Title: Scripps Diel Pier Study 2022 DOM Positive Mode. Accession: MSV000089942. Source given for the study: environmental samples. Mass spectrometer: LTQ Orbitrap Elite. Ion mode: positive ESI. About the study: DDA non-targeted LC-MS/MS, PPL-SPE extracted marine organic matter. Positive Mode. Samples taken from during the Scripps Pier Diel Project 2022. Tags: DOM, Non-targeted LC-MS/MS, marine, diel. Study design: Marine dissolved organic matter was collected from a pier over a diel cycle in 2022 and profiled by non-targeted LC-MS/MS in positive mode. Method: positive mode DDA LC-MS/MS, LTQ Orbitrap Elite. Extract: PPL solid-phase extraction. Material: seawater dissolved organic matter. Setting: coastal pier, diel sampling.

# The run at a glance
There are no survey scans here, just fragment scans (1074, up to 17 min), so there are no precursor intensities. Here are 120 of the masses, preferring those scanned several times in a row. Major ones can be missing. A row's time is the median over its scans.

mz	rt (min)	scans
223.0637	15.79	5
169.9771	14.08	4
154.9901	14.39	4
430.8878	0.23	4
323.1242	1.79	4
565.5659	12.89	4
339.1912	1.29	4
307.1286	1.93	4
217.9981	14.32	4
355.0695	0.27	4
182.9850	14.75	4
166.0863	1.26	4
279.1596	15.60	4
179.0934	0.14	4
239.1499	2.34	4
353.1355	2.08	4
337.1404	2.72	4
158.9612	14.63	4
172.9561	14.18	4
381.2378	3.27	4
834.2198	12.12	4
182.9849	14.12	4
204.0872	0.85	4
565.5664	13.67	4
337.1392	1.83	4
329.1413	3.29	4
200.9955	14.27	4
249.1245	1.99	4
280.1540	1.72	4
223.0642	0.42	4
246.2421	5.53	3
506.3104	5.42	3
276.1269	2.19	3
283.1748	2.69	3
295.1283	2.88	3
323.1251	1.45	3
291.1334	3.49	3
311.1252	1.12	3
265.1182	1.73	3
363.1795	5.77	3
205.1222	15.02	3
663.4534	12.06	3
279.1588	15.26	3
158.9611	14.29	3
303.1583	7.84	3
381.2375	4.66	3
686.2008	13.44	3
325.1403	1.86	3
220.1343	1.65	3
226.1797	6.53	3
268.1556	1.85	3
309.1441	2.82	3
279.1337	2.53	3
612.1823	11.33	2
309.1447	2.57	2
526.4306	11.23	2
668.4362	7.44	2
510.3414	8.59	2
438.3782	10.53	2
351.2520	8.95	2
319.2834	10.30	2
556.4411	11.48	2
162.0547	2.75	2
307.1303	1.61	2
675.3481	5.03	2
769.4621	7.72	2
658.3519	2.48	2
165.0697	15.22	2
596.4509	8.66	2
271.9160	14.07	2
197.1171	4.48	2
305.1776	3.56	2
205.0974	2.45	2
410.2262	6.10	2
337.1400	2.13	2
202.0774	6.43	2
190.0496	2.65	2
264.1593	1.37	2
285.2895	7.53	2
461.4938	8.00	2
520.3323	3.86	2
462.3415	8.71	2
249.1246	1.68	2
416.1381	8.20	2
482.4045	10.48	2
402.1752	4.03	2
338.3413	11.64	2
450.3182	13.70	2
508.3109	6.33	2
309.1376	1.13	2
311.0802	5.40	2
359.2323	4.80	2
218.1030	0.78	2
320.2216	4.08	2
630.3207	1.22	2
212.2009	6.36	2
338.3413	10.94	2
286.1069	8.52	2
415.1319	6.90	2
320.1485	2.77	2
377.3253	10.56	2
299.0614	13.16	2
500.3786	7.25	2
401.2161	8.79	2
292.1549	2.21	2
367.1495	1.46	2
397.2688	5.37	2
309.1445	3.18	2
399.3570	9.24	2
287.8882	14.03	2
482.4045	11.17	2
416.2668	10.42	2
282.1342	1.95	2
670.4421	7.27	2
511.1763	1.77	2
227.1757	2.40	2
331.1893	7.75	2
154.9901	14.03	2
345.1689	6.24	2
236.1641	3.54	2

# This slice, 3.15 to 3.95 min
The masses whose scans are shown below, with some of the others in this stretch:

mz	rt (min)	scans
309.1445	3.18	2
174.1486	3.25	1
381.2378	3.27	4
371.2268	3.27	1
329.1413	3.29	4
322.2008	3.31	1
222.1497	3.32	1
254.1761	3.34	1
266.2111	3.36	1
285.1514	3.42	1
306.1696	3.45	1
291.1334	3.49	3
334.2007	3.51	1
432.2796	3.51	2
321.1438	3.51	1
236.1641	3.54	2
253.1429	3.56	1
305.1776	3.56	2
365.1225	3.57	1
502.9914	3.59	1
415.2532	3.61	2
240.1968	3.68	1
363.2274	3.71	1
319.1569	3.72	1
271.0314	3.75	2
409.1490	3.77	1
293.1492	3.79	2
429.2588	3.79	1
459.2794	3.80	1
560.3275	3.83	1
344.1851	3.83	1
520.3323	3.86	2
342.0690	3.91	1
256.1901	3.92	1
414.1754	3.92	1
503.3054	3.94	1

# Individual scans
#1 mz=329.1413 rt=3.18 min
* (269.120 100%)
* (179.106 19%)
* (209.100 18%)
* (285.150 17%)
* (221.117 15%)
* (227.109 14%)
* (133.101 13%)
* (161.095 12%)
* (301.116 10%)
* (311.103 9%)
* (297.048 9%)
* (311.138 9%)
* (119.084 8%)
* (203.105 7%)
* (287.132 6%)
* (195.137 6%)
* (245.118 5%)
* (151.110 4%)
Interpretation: Mass differences fit CO2 to 285.150, C2H4O2 to 269.120. Small ions: 133.101 C10H13+, 119.084 C9H11+. Formula candidates: C16H25O5S+, score 0.23. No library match.

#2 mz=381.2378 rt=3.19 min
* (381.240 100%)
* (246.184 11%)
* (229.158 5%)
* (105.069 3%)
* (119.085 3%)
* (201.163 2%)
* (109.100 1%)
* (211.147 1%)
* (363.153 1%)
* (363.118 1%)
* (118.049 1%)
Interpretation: Formula candidates: C20H33N2O5+, score 0.81. Top candidate: [M+H]+ of C20H32N2O5. If C20H33N2O5+: peaks explained: 246.184 C16H24NO+, 229.158 C16H21O+, 201.163 C15H21+, 119.085 C9H11+, 118.049 C4H8NO3+, 109.100 C8H13+, 105.069 C8H9+. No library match.

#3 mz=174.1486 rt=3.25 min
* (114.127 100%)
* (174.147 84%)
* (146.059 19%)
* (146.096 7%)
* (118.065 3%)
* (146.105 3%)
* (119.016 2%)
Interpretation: Tentative composition C9H20NO2+. The call may need more than this one scan.
Candidates for C9H19NO2 [M+H]+, with the chance of each: 0.06 3-(hexylamino)propanoic acid, CCCCCCNCCC(=O)O; 0.05 Imagabalin, CCCC(C)CC(N)CC(=O)O; 0.89 none of these
Peak formulas, by exact mass: 114.127 C7H16N+ loss of C2H4O2; 174.147 C9H20NO2+ (precursor)

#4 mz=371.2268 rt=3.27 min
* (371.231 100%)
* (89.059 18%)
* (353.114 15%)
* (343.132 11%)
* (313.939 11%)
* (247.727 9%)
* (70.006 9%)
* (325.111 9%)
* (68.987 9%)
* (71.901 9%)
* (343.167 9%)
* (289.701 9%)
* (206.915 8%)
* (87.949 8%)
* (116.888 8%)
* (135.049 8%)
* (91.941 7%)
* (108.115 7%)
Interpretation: Tentative composition C16H35O9+. A better scan would help confirm this.

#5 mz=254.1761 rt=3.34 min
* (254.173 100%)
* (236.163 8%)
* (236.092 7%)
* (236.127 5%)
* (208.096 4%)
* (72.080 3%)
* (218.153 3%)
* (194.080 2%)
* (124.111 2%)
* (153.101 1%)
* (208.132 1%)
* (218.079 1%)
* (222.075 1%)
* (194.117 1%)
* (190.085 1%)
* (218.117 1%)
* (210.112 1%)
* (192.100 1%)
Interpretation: Tentative composition C14H24NO3+.

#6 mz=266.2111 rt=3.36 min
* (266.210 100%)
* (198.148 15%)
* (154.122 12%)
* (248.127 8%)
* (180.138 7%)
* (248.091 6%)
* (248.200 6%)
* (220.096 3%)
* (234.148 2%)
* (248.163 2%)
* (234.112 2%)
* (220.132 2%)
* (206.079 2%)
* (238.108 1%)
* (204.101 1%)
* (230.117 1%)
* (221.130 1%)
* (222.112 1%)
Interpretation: Composition C16H28NO2+; not identified further. A better scan would help confirm this.
Peak formulas, by exact mass: 154.122 C9H16NO+; 180.138 C11H18NO+ loss of C5H10O; 198.148 C11H20NO2+ loss of C5H8; 248.200 C16H26NO+ loss of H2O; 266.210 C16H28NO2+ (precursor)

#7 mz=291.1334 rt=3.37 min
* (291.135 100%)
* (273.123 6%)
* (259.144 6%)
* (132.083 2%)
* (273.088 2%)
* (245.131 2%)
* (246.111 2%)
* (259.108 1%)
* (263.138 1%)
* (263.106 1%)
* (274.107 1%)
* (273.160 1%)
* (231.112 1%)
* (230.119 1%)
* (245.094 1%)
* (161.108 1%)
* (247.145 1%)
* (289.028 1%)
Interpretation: Mass differences fit NH3 to 274.107, H2O to 273.123, CO to 263.138, CH3NO to 246.111. No formula scored well. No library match.

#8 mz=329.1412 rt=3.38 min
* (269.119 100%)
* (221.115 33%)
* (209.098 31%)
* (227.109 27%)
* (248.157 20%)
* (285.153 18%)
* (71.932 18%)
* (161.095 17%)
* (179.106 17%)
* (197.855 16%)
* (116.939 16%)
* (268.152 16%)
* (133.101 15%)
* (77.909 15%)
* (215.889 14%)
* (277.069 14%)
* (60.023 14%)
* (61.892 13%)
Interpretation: Mass differences fit C2H4O2 to 269.119. Formula candidates: C16H25O5S+, score 0.12. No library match.

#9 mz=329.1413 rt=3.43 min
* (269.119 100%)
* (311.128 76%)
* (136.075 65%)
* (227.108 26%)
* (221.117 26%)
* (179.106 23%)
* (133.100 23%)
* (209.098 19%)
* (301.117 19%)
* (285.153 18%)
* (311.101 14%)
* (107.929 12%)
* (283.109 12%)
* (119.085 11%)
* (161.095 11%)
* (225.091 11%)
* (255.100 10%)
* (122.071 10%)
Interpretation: Mass differences fit C2H4O2 to 269.119. Small ions: 136.075 C8H10NO+, 133.100 C10H13+, 119.085 C9H11+. No formula scored well. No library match.

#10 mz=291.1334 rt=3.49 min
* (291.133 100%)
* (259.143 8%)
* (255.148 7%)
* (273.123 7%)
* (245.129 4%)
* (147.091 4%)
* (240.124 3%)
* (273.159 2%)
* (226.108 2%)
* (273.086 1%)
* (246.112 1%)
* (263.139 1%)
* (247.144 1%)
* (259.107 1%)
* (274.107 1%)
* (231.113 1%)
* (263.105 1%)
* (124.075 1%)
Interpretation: Composition C15H19N2O4+; not identified further.

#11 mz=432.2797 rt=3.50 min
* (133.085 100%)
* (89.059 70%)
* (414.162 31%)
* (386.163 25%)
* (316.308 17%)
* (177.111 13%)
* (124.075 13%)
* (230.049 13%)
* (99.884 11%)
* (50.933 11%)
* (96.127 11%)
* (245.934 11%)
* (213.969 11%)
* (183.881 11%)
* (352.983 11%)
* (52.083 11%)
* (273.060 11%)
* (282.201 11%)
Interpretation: Likely Nonaethylene glycol, OCCOCCOCCOCCOCCOCCOCCOCCOCCO (C18H38O10, [M+NH4]+). Class: Organooxygen compounds. A better scan would help confirm this.
Candidates for C18H38O10 [M+NH4]+, with the chance of each: 0.72 Nonaethylene glycol, OCCOCCOCCOCCOCCOCCOCCOCCOCCO; 0.28 none of these
Peak formulas, by exact mass: 89.059 C4H9O2+ (*CCOCCO); 133.085 C6H13O3+ (*CCOCCOCCO); 177.111 C8H17O4+ (*CCOCCOCCOCCO); 230.049 C5H12NO9+

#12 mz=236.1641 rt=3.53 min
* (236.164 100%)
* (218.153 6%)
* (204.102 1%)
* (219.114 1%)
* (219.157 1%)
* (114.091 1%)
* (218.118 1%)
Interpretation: C14H22NO2+; most likely C14H21NO2 as [M+H]+. No structure assigned.
Candidates for C14H21NO2 [M+H]+, with the chance of each: 0.10 N,O-Didesmethyltramadol, CNCC1CCCCC1(O)c1cccc(O)c1; 0.07 6-(2-phenylethylamino)hexanoic acid, O=C(O)CCCCCNCCc1ccccc1; 0.83 none of these
Peak formulas, by exact mass: 114.091 C6H12NO+; 218.153 C14H20NO+ loss of H2O; 236.164 C14H22NO2+ (precursor)

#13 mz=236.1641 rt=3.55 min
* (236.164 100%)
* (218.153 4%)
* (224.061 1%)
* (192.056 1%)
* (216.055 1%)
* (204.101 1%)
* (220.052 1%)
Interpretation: Composition C14H22NO2+; not identified further. A better scan would help confirm this.

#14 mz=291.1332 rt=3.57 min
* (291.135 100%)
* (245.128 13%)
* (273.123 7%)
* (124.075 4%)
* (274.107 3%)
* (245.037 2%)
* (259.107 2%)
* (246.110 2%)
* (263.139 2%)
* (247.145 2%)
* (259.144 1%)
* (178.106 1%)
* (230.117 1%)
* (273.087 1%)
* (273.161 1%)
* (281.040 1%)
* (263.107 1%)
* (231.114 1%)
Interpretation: Mass differences fit NH3 to 274.107, H2O to 273.123, CH4O to 259.107, CH2O2 to 245.128. Formula candidates: C15H19N2O4+, score 0.98. Top candidate: [M+H]+ of C15H18N2O4. If C15H19N2O4+: fragment formulas: 274.107 C15H16NO4+, 273.123 C15H17N2O3+, 259.107 C14H15N2O3+, 246.110 C14H16NO3+, 245.128 C14H17N2O2+, 230.117 C14H16NO2+, 124.075 C7H10NO+. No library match.

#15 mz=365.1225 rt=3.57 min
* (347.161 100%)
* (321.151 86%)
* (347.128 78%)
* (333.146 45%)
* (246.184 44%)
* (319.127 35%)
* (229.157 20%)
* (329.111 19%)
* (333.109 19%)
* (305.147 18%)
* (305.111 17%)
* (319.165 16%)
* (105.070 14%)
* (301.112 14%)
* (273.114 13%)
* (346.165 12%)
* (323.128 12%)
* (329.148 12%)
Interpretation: Tentative composition C18H21O8+. The call may need more than this one scan.

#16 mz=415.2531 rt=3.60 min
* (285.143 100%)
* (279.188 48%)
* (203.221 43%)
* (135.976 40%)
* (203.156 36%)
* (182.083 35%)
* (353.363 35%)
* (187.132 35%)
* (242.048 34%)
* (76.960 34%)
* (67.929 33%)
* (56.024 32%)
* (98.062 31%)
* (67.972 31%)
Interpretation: Tentative composition C18H39O10+. A better scan would help confirm this.

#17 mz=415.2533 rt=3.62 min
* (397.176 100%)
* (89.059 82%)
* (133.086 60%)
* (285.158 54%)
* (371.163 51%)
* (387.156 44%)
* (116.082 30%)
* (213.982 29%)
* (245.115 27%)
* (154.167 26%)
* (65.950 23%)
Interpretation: Tentative composition C18H39O10+.

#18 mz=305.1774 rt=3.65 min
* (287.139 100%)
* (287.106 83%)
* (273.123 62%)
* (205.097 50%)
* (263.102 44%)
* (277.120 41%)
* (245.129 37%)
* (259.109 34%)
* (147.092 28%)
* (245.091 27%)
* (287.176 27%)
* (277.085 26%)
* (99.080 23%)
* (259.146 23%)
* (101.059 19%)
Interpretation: Small ions: 101.059 C5H9O2+, 99.080 C6H11O+. No formula scored well. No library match.

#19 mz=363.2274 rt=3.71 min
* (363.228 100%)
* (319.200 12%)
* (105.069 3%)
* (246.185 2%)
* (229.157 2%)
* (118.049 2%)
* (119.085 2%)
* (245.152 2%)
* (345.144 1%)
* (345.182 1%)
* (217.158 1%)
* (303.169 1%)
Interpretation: Tentative composition C20H31N2O4+.
Peak formulas, by exact mass: 105.069 C8H9+; 118.049 C4H8NO3+; 119.085 C9H11+; 217.158 C15H21O+; 229.157 C16H21O+; 245.152 C16H21O2+; 246.185 C16H24NO+; 303.169 C17H23N2O3+ loss of C3H8O; 319.200 C18H27N2O3+ loss of C2H4O; 363.228 C20H31N2O4+ (precursor)

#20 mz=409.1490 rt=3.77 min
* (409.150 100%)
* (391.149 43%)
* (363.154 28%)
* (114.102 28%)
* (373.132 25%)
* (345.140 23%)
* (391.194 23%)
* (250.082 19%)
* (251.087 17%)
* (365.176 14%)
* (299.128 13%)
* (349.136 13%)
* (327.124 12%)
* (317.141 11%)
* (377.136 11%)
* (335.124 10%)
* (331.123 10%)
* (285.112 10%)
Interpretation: Small ions: 114.102 C5H12N3+. No formula scored well. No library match.

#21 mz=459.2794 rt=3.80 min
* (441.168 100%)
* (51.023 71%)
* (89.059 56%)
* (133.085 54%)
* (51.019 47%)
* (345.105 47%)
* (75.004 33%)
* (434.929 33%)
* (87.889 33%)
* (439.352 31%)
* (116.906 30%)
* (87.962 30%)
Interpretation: Tentative composition C20H43O11+.

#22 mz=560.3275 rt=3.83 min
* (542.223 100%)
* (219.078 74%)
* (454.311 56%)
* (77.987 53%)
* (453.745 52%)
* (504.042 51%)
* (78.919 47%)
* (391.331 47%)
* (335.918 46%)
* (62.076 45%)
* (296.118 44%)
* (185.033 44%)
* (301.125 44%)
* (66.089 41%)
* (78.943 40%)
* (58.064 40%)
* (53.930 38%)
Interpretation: Composition C24H50NO13+; not identified further. A better scan would help confirm this.

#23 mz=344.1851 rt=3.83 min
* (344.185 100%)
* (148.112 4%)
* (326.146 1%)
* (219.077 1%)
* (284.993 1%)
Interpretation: Tentative composition C20H26NO4+.
Peak formulas, by exact mass: 148.112 C10H14N+; 344.185 C20H26NO4+ (precursor)

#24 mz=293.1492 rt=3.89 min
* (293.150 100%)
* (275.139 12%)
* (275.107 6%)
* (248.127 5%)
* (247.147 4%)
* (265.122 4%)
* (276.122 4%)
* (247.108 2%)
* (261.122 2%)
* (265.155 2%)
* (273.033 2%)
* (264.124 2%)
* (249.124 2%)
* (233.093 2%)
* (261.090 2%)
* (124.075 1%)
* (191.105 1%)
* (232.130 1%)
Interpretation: C15H21N2O4+; most likely C15H20N2O4 as [M+H]+. No structure assigned.

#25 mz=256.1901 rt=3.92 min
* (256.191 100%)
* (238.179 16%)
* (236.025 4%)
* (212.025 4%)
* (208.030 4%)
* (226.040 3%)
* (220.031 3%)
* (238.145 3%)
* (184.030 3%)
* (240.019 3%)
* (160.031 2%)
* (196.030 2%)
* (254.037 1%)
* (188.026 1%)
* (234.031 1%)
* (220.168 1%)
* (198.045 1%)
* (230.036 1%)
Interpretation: Tentative composition C14H26NO3+.

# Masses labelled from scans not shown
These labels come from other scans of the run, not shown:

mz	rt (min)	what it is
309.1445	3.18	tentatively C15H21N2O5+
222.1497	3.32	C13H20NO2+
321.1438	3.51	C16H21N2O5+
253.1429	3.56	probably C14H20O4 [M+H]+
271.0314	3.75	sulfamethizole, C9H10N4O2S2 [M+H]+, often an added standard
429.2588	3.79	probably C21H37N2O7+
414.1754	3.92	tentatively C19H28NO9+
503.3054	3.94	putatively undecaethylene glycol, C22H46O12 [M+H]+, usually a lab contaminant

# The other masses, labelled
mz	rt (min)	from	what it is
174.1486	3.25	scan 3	tentatively C9H20NO2+
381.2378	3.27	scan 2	unassigned
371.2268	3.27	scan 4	tentatively C16H35O9+, in a PEG-type series, so probably a contaminant
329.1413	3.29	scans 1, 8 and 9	unassigned
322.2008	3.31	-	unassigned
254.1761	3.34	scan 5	tentatively C14H24NO3+
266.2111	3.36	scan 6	probably C16H28NO2+
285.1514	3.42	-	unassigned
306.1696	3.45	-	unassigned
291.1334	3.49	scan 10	probably C15H19N2O4+
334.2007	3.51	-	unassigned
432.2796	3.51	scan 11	likely Nonaethylene glycol, C18H38O10 [M+NH4]+, usually a lab contaminant
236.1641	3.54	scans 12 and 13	probably C14H21NO2 [M+H]+
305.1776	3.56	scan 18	unassigned
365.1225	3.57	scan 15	tentatively C18H21O8+
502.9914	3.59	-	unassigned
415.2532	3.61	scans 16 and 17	tentatively C18H39O10+, in a PEG-type series, so probably a contaminant
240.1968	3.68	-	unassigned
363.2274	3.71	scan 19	tentatively C20H31N2O4+
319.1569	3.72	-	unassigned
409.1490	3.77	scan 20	unassigned
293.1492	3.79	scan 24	probably C15H20N2O4 [M+H]+
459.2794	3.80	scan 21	tentatively C20H43O11+, in a PEG-type series, so probably a contaminant
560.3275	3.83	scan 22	probably C24H50NO13+
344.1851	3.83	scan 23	tentatively C20H26NO4+
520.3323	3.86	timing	probably [M+NH4]+ of the molecule that gives 503.3054 (putatively undecaethylene glycol), usually a lab contaminant
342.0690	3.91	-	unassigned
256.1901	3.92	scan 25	tentatively C14H26NO3+

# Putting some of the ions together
- At 3.94 min, 2 masses probably come from one molecule, putatively undecaethylene glycol (C22H46O12), usually a lab contaminant: 503.3054 [M+H]+ and 520.3323 [M+NH4]+.